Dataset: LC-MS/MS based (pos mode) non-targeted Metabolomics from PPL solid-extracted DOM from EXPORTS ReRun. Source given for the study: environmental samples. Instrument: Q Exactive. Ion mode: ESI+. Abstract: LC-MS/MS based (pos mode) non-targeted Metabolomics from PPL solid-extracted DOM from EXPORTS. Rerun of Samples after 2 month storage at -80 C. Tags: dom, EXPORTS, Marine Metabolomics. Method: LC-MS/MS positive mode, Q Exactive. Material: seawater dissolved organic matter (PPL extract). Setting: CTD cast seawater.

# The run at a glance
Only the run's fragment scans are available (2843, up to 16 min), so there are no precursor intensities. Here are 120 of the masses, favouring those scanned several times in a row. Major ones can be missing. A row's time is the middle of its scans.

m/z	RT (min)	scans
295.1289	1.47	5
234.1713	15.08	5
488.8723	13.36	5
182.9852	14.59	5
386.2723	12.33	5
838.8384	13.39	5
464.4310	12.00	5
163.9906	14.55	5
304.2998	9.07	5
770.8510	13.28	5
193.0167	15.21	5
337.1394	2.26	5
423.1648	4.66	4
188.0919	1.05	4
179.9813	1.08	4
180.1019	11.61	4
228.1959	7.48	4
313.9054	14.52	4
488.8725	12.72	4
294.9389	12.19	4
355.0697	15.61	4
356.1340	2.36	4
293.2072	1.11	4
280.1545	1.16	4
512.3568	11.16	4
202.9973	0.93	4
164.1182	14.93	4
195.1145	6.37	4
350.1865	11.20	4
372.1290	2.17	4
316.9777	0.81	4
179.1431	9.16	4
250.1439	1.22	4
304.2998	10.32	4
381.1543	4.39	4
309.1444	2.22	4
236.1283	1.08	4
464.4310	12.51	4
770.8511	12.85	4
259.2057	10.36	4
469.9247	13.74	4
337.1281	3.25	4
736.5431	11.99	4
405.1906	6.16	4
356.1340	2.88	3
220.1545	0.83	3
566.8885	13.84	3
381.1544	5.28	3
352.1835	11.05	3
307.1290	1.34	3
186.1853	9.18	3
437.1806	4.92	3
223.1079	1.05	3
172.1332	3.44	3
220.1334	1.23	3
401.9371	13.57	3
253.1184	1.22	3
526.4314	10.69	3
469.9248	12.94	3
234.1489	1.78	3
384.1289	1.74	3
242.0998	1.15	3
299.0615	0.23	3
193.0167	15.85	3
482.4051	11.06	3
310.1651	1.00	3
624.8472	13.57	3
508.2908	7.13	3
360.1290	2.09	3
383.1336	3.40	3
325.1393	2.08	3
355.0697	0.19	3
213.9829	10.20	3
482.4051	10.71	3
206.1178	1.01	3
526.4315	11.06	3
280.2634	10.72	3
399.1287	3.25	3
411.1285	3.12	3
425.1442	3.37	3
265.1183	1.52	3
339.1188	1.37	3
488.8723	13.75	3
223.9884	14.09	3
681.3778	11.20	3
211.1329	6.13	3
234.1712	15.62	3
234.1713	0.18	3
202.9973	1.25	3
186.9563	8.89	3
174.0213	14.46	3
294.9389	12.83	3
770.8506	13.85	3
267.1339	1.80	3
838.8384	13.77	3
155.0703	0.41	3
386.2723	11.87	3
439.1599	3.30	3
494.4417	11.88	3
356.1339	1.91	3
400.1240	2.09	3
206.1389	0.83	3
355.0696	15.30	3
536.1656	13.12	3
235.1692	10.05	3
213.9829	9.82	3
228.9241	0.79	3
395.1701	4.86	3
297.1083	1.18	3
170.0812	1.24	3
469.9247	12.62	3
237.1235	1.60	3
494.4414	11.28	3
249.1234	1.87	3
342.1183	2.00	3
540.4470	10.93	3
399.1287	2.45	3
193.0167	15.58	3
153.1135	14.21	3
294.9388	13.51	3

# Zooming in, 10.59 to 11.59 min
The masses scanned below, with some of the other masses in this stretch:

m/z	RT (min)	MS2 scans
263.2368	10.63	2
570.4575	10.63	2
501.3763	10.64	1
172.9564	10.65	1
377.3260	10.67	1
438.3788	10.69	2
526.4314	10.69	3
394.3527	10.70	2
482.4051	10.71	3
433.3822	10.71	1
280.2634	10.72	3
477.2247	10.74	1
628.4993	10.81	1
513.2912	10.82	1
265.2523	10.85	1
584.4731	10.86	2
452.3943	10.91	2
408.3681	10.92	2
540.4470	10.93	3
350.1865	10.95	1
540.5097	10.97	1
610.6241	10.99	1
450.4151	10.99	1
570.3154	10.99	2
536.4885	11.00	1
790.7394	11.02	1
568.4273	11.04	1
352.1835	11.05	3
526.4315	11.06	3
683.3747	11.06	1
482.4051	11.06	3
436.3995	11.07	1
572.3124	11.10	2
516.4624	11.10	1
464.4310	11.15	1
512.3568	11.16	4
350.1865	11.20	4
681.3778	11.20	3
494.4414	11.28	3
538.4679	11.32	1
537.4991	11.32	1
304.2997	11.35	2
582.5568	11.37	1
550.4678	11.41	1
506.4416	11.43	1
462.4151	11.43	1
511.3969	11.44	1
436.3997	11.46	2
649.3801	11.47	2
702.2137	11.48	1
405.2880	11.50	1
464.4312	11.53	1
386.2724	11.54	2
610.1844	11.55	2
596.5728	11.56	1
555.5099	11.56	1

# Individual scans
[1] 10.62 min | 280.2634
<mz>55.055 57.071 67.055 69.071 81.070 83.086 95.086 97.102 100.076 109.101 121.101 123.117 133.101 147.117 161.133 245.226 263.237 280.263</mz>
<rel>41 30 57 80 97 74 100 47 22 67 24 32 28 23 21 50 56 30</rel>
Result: A weak lead: FA 18:2 amide, C18H33NO, [M+H]+. Confidence 0.66.
Fragment ions: 55.055 = C4H7+; 57.071 = C4H9+; 67.055 = C5H7+; 69.071 = C5H9+; 81.070 = C6H9+; 83.086 = C6H11+; 95.086 = C7H11+; 97.102 = C7H13+; 100.076 = C5H10NO+; 109.101 = C8H13+; 121.101 = C9H13+; 123.117 = C9H15+; 133.101 = C10H13+; 147.117 = C11H15+; 245.226 = C18H29+ (H2O + NH3 lost); 263.237 = C18H31O+ (NH3 lost); 280.263 = C18H34NO+ precursor

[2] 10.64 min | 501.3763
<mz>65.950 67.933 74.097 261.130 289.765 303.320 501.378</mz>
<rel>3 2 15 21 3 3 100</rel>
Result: Best ion formula, uncertain: C26H54NaO7+. A better scan would help confirm this.

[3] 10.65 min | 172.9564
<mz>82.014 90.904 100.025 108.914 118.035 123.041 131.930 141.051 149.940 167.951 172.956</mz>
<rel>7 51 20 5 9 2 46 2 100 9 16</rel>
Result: Reads as inorganic or metal-containing ion. Confidence 0.80.

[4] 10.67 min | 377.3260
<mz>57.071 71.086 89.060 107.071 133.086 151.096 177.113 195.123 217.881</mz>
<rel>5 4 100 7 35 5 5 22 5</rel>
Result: Tentatively 2-[2-[2-(2-tridecoxyethoxy)ethoxy]ethoxy]ethanol, CCCCCCCCCCCCCOCCOCCOCCOCCO or a related isomer (C21H44O5, [M+H]+). Confidence 0.57.
Fragment ions: 57.071 = C4H9+; 107.071 = C4H11O3+; 151.096 = C6H15O4+; 195.123 = C8H19O5+

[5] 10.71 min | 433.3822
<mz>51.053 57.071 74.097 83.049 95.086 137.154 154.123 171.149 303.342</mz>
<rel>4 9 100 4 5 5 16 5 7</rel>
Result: Fragments with one fitting formula: 154.123 C9H16NO+, 95.086 C7H11+, 74.097 C4H12N+.

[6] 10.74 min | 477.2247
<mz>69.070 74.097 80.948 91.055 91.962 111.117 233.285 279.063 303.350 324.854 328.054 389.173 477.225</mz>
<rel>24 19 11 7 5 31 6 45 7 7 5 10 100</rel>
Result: C27H34NaO6+; most likely C27H34O6 as [M+Na]+. No structure assigned.

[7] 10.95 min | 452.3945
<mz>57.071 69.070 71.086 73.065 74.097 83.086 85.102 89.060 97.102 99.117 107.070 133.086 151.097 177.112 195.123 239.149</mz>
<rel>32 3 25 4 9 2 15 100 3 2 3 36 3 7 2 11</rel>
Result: Tentatively CCCCCCCCCCCCCCOCCOCCOCCOCCOCCO or a related isomer (C24H50O6, [M+NH4]+). Confidence 0.54. Likely class: Organooxygen compounds.
Fragment ions: 57.071 = C4H9+; 71.086 = C5H11+; 73.065 = C4H9O+; 85.102 = C6H13+; 239.149 = C10H23O6+

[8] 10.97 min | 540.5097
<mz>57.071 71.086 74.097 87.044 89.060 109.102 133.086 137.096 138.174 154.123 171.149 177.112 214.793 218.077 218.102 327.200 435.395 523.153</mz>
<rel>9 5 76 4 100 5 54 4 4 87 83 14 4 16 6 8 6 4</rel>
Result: Fragments with one fitting formula: 171.149 C9H19N2O+, 133.086 C6H13O3+, 109.102 C8H13+, 89.060 C4H9O2+, 74.097 C4H12N+, 71.086 C5H11+.

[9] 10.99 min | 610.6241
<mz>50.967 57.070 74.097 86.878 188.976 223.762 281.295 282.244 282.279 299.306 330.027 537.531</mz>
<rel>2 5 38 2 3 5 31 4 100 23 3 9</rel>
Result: Fragments with one fitting formula: 74.097 C4H12N+, 57.070 C4H9+.

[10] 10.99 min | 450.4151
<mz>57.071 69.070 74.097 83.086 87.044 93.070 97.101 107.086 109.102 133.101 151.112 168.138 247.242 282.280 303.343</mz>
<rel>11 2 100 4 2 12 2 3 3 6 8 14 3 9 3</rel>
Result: Fragments with one fitting formula: 93.070 C7H9+, 74.097 C4H12N+.

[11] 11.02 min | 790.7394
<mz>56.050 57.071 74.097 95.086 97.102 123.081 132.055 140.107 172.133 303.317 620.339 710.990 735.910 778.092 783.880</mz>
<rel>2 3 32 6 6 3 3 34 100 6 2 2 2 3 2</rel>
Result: Fragments with one fitting formula: 140.107 C8H14NO+, 97.102 C7H13+, 95.086 C7H11+, 74.097 C4H12N+.

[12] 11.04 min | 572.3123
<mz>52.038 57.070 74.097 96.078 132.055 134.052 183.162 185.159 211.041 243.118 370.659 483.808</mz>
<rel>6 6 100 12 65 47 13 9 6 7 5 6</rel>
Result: Fragments with one fitting formula: 74.097 C4H12N+, 57.070 C4H9+.

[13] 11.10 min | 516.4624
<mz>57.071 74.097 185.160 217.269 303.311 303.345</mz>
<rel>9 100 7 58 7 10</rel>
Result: Best ion formula, uncertain: C30H62NO5+. A better scan would help confirm this. Confidence 0.82.
Fragment ions: 57.071 = C4H9+; 74.097 = C4H12N+

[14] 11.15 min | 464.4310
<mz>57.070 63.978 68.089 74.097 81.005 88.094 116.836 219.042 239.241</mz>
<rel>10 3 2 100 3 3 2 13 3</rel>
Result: Fragments with one fitting formula: 74.097 C4H12N+, 57.070 C4H9+.

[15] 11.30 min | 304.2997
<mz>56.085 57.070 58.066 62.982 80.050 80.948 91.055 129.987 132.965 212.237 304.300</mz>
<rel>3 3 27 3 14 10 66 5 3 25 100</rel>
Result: Tentatively Benzododecinium, CCCCCCCCCCCC[N+](C)(C)Cc1ccccc1 or a related isomer (C21H38N, [M]+). Confidence 0.70.
Fragment ions: 57.070 = C4H9+; 58.066 = C3H8N+; 80.050 = C5H6N+; 91.055 = C7H7+; 212.237 = C14H30N+ (C7H8 lost); 304.300 = C21H38N+ precursor

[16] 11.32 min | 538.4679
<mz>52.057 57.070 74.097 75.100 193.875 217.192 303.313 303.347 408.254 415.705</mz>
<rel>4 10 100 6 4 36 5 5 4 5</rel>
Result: Best ion formula, uncertain: C29H64NO7+. A better scan would help confirm this. Confidence 0.79.
Fragment ions: 57.070 = C4H9+

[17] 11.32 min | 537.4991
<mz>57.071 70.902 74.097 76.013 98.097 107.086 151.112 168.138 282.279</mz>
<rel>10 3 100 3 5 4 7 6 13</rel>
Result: Formula candidates: C33H65N2O3+, score 0.67. If right, neutral C33H64N2O3, [M+H]+. Assuming C33H65N2O3+: fragment formulas: 168.138 C10H18NO+, 151.112 C10H15O+, 98.097 C6H12N+, 74.097 C4H12N+, 57.071 C4H9+.

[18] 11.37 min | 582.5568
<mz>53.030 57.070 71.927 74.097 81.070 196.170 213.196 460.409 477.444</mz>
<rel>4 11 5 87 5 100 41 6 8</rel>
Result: Fragments with one fitting formula: 74.097 C4H12N+, 57.070 C4H9+.

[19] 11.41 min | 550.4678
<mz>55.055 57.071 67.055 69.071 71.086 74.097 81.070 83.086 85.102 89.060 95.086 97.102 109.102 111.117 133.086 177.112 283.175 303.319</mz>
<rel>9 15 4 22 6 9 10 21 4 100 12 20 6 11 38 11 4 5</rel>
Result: Tentatively CCCCCCCCC=CCCCCCCCCOCCOCCOCCOCCOCCOCCO or a related isomer (C30H60O7, [M+NH4]+). Confidence 0.63.
Fragment ions: 55.055 = C4H7+; 57.071 = C4H9+; 69.071 = C5H9+; 71.086 = C5H11+; 81.070 = C6H9+; 83.086 = C6H11+; 95.086 = C7H11+; 97.102 = C7H13+; 109.102 = C8H13+; 111.117 = C8H15+; 283.175 = C12H27O7+

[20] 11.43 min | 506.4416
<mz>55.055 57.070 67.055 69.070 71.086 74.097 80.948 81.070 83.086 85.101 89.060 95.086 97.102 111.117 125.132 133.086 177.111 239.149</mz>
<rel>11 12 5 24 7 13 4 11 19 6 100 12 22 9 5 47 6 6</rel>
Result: Tentatively CCCCCCCCC=CCCCCCCCCOCCOCCOCCOCCOCCO or a related isomer (C28H56O6, [M+NH4]+). Confidence 0.60. Likely class: Organooxygen compounds.
Fragment ions: 55.055 = C4H7+; 57.070 = C4H9+; 67.055 = C5H7+; 69.070 = C5H9+; 71.086 = C5H11+; 81.070 = C6H9+; 83.086 = C6H11+; 85.101 = C6H13+; 95.086 = C7H11+; 97.102 = C7H13+; 111.117 = C8H15+; 125.132 = C9H17+; 239.149 = C10H23O6+

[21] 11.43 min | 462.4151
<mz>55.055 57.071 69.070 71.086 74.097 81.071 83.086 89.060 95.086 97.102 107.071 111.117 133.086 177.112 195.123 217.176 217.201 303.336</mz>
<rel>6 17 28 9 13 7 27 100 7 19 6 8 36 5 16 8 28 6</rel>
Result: Tentatively 2-[2-[2-(2-octadec-9-enoxyethoxy)ethoxy]ethoxy]ethanol, CCCCCCCCC=CCCCCCCCCOCCOCCOCCOCCO or a related isomer (C26H52O5, [M+NH4]+). Confidence 0.62. Likely class: Organooxygen compounds.
Fragment ions: 55.055 = C4H7+; 57.071 = C4H9+; 69.070 = C5H9+; 71.086 = C5H11+; 81.071 = C6H9+; 83.086 = C6H11+; 95.086 = C7H11+; 97.102 = C7H13+; 107.071 = C4H11O3+; 111.117 = C8H15+; 195.123 = C8H19O5+

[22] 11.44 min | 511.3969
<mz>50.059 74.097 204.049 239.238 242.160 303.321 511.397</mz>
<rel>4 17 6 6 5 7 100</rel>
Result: Comes out with scan 20, and the two masses fit one molecule, C28H56O6, as [M+NH4]+ there and [M+Na]+ here. The ion is then C28H56NaO6+.

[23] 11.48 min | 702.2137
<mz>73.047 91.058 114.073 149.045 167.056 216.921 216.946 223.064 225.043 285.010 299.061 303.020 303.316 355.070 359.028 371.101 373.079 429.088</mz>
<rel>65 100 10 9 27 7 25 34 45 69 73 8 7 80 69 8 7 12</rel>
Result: Reads as siloxane background ion. Confidence 0.95.

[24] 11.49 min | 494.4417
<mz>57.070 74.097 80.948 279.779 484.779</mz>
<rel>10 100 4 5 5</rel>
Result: Best ion formula, uncertain: C27H60NO6+. Another ion of the same compound would help confirm this. Confidence 0.69.
Fragment ions: 57.070 = C4H9+; 74.097 = C4H12N+

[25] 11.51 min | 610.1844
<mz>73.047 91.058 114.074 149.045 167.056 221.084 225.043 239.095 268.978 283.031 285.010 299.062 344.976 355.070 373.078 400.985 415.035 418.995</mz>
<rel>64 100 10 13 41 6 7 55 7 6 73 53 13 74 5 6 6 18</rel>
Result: Reads as siloxane background ion. Confidence 0.95.

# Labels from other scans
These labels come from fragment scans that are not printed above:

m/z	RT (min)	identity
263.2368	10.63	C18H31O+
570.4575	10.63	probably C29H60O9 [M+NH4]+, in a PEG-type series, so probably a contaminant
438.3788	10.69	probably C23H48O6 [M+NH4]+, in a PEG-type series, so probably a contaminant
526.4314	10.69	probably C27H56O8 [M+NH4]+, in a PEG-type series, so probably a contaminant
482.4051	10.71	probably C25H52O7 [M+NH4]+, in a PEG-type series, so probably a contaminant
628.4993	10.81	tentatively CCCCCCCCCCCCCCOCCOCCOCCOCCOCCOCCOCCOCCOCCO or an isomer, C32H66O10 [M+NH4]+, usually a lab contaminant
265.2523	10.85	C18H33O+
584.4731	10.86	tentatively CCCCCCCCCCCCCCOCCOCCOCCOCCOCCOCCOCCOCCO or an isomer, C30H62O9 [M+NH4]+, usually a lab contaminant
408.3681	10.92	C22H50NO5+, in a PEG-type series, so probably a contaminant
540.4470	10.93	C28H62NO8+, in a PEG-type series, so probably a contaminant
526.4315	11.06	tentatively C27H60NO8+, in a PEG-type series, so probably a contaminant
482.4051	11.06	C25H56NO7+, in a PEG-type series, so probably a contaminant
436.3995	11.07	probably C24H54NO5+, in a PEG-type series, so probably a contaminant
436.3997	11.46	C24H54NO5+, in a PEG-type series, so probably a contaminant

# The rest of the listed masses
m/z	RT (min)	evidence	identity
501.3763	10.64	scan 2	tentatively C26H54NaO7+
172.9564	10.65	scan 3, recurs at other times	probably an inorganic or metal-containing ion (perhaps background, or a peak's tail)
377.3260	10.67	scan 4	tentatively 2-[2-[2-(2-tridecoxyethoxy)ethoxy]ethoxy]ethanol or an isomer, C21H44O5 [M+H]+, usually a lab contaminant
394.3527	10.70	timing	probably [M+NH4]+ of the molecule that gives 377.3260 (C21H44O5), usually a lab contaminant
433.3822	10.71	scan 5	unassigned
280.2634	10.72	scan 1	tentatively FA 18:2 amide, C18H33NO [M+H]+
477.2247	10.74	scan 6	probably C27H34O6 [M+Na]+
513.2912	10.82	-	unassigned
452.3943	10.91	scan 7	tentatively CCCCCCCCCCCCCCOCCOCCOCCOCCOCCO or an isomer, C24H50O6 [M+NH4]+, usually a lab contaminant
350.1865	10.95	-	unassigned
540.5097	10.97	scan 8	unassigned
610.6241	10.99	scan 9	unassigned
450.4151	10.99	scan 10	unassigned
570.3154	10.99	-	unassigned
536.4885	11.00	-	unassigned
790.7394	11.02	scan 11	unassigned
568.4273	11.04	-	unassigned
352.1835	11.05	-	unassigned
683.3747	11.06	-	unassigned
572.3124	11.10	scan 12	unassigned
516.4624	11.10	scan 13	tentatively C30H62NO5+
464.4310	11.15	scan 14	unassigned
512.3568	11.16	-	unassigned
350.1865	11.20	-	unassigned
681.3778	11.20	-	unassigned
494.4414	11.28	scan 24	tentatively C27H60NO6+
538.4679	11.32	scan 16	tentatively C29H64NO7+
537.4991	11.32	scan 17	unassigned
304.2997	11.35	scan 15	tentatively Benzododecinium or an isomer, C21H38N [M]+, usually a lab contaminant
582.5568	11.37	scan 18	unassigned
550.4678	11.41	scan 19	tentatively CCCCCCCCC=CCCCCCCCCOCCOCCOCCOCCOCCOCCO or an isomer, C30H60O7 [M+NH4]+, usually a lab contaminant
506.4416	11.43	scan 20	tentatively CCCCCCCCC=CCCCCCCCCOCCOCCOCCOCCOCCO or an isomer, C28H56O6 [M+NH4]+, usually a lab contaminant
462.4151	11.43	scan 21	tentatively 2-[2-[2-(2-octadec-9-enoxyethoxy)ethoxy]ethoxy]ethanol or an isomer, C26H52O5 [M+NH4]+, usually a lab contaminant
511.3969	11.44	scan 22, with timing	probably [M+Na]+ of the molecule that gives 506.4416 (tentatively CCCCCCCCC=CCCCCCCCCOCCOCCOCCOCCOCCO or an isomer), usually a lab contaminant
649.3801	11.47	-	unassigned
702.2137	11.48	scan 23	probably a siloxane background ion
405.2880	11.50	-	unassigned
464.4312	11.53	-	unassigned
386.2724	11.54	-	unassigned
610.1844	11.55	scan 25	probably a siloxane background ion
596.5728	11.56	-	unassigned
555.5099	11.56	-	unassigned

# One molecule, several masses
- At 10.67 min, 2 masses probably come from one molecule, tentatively 2-[2-[2-(2-tridecoxyethoxy)ethoxy]ethoxy]ethanol or an isomer (C21H44O5), usually a lab contaminant: 377.3260 [M+H]+ and 394.3527 [M+NH4]+.
- At 11.43 min, 2 masses probably come from one molecule, tentatively CCCCCCCCC=CCCCCCCCCOCCOCCOCCOCCOCCO or an isomer (C28H56O6), usually a lab contaminant: 506.4416 [M+NH4]+ and 511.3969 [M+Na]+.